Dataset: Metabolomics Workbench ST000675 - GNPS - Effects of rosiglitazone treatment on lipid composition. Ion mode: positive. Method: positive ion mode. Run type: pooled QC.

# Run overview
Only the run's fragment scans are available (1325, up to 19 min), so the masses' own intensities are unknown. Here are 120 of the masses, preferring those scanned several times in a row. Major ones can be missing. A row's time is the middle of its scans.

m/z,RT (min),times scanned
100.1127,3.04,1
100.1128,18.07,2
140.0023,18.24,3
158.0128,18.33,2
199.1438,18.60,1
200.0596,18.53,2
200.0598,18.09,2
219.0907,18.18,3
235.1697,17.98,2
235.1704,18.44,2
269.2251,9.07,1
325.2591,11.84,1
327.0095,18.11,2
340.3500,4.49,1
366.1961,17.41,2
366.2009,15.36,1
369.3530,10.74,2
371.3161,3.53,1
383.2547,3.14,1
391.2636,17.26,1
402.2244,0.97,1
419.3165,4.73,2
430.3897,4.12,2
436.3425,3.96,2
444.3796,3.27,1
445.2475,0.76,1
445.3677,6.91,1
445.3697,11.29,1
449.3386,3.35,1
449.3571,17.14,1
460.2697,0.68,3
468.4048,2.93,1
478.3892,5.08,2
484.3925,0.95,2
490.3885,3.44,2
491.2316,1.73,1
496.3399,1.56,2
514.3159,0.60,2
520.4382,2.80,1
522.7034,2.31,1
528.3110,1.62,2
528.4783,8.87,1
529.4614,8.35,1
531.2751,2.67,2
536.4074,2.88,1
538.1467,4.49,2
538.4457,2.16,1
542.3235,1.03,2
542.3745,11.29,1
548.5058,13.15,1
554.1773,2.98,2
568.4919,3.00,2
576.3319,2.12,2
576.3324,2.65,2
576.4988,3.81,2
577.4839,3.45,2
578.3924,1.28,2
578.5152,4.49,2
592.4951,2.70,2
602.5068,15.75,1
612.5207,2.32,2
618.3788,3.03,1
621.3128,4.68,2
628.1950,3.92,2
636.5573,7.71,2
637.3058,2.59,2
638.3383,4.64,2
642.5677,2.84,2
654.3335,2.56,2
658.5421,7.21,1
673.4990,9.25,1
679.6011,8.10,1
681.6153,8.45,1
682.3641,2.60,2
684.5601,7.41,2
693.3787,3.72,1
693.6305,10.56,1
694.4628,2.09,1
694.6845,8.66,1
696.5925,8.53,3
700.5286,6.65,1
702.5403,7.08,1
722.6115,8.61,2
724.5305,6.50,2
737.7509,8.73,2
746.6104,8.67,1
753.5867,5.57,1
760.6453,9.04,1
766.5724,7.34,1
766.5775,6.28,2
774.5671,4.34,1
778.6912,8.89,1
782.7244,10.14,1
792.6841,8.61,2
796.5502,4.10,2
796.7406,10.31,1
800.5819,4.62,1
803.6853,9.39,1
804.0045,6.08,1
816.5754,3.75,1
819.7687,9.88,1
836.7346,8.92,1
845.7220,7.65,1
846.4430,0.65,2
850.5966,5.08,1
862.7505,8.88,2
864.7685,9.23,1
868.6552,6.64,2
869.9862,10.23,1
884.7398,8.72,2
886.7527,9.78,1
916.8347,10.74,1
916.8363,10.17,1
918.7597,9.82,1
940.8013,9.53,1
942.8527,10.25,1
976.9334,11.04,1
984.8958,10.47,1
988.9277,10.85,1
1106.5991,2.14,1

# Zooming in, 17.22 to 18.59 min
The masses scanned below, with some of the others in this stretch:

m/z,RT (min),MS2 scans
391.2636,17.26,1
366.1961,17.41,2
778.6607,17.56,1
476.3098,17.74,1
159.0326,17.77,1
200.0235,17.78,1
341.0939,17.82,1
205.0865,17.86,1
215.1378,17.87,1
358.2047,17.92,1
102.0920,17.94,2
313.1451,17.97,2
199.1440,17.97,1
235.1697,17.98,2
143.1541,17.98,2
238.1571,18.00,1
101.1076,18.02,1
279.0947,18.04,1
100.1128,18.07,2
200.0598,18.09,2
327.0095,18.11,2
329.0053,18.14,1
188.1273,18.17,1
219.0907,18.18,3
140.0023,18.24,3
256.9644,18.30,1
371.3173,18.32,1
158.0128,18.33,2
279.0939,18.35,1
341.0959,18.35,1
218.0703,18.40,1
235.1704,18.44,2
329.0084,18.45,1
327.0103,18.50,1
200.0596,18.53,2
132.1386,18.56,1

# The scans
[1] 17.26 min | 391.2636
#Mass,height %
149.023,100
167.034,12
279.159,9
Formula candidates: C19H39N2O4S+, score 0.24. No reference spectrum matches.

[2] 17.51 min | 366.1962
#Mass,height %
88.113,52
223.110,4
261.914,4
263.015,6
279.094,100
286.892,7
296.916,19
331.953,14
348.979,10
Fragments with one fitting formula: 88.113 C5H14N+. Formula candidates: C25H24N3+, score 0.10. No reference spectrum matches.

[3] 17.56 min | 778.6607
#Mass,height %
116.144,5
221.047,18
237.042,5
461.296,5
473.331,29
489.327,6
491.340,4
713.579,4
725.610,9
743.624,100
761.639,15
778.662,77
Losses from the precursor: H2O + NH3 to 743.624. Fragments with one fitting formula: 116.144 C7H18N+. No confident formula. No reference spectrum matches.

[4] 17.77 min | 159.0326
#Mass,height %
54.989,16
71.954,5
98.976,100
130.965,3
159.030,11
Likely inorganic or metal-containing ion.

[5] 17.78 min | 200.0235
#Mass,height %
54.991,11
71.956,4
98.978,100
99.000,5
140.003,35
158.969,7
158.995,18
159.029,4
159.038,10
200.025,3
Probably not a sample metabolite as such: calcium adduct ion, CaC6H10NO4+.

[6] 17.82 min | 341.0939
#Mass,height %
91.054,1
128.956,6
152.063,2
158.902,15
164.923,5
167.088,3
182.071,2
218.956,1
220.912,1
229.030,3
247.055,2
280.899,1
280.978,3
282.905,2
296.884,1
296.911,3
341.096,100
Best ion formula, uncertain: C19H18O4P+. This scan alone may not settle the call.

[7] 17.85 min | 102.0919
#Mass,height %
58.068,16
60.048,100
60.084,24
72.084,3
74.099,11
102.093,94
Best ion formula, uncertain: C5H12NO+.

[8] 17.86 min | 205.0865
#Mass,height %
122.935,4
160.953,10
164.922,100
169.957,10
Best ion formula, uncertain: C12H13O3+. Much of the strong signal is not assigned to this ion.

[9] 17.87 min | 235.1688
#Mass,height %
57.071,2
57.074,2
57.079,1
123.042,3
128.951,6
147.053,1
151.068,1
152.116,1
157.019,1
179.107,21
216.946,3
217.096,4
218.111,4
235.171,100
Ion C15H23O2+, likely [M+H]+ of C15H22O2; structure open. This scan alone may not settle the call.
Structure candidates for C15H22O2 [M+H]+, most likely first: 42% Petasol, C=C(C)C1CC2(C)C(=CC1=O)CCC(O)C2C; 58% something else
Peak assignments: m/z 235.171 C15H23O2+ (precursor); m/z 179.107 C11H15O2+ (loss of C4H8); m/z 57.071 C4H9+ (loss of C11H14O2)

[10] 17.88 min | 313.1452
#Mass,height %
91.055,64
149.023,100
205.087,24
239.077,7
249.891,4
[M+H]+ of C19H20O4; probably Benzyl butyl phthalate, CCCCOC(=O)c1ccccc1C(=O)OCc1ccccc1 or a near isomer. Likely class: Benzene and substituted derivatives.
Structure candidates for C19H20O4 [M+H]+, most likely first: 45% Benzyl butyl phthalate, CCCCOC(=O)c1ccccc1C(=O)OCc1ccccc1; 55% something else
Peak assignments: m/z 205.087 C12H13O3+ (loss of C7H8O); m/z 149.023 C8H5O3+ (loss of C11H16O); m/z 91.055 C7H7+

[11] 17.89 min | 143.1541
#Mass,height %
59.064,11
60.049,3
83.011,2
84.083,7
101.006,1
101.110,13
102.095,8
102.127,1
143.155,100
Best ion formula, uncertain: C8H19N2+. This spectrum alone may not be enough to confirm it.

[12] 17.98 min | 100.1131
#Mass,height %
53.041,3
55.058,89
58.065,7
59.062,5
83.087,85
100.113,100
Composition C6H14N+; not identified further.

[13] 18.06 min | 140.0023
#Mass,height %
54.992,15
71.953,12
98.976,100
Likely inorganic or metal-containing ion.

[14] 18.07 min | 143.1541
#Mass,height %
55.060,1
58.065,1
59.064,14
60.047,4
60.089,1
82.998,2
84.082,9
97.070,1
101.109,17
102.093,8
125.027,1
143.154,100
Ion C8H19N2+, likely [M+H]+ of C8H18N2; structure open.

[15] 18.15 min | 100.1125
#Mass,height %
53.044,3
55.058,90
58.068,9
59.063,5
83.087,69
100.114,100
Composition C6H14N+; not identified further.

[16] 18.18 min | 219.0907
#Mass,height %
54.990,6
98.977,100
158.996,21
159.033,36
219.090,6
Likely metal adduct ion.

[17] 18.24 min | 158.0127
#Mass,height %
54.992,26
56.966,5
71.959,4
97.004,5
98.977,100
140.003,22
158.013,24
Likely inorganic or metal-containing ion.

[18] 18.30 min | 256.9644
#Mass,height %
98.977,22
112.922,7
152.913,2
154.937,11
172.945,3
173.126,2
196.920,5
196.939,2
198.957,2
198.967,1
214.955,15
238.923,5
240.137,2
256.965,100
Likely inorganic or metal-containing ion.

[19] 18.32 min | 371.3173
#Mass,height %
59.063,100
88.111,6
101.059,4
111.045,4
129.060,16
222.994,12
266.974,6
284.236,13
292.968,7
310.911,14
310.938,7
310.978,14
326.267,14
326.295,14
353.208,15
Losses from the precursor: CH3NO to 326.295. Fragments with one fitting formula: 88.111 C5H14N+. No confident formula. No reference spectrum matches.

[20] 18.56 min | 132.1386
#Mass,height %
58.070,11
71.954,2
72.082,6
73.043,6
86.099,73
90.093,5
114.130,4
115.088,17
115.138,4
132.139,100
Best ion formula, uncertain: C7H18NO+. This spectrum alone may not be enough to confirm it. Much of the strong signal is not assigned to this ion.

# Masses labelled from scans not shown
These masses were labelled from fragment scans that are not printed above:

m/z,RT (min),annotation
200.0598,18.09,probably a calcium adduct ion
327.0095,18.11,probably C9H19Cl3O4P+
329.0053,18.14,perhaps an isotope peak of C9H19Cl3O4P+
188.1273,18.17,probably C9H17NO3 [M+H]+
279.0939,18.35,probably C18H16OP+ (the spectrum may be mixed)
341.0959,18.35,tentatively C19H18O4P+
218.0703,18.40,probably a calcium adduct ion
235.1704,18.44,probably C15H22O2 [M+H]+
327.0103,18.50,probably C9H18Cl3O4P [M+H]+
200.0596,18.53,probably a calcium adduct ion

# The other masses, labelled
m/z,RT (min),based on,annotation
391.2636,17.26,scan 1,unknown
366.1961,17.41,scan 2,unknown
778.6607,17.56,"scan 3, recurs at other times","unknown (perhaps background, or a peak's tail)"
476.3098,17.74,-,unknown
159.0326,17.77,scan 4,probably an inorganic or metal-containing ion
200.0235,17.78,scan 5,probably a calcium adduct ion
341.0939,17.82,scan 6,tentatively C19H18O4P+
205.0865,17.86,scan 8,tentatively C12H13O3+ (the spectrum may be mixed)
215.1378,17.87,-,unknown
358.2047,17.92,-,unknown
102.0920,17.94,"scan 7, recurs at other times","tentatively C5H12NO+ (perhaps background, or a peak's tail)"
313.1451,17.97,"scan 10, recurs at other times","likely Benzyl butyl phthalate or an isomer, C19H20O4 [M+H]+, usually a lab contaminant (perhaps background, or a peak's tail)"
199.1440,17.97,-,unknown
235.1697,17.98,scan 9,probably C15H22O2 [M+H]+
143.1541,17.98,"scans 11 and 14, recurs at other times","probably C8H18N2 [M+H]+ (perhaps background, or a peak's tail)"
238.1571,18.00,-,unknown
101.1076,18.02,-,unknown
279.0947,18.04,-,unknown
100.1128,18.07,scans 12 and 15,probably C6H14N+
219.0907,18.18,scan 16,probably a metal adduct ion
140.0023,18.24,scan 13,probably an inorganic or metal-containing ion
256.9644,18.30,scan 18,probably an inorganic or metal-containing ion
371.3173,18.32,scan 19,unknown
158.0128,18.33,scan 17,probably an inorganic or metal-containing ion
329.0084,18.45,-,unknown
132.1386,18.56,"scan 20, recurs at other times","tentatively C7H18NO+ (the spectrum may be mixed) (perhaps background, or a peak's tail)"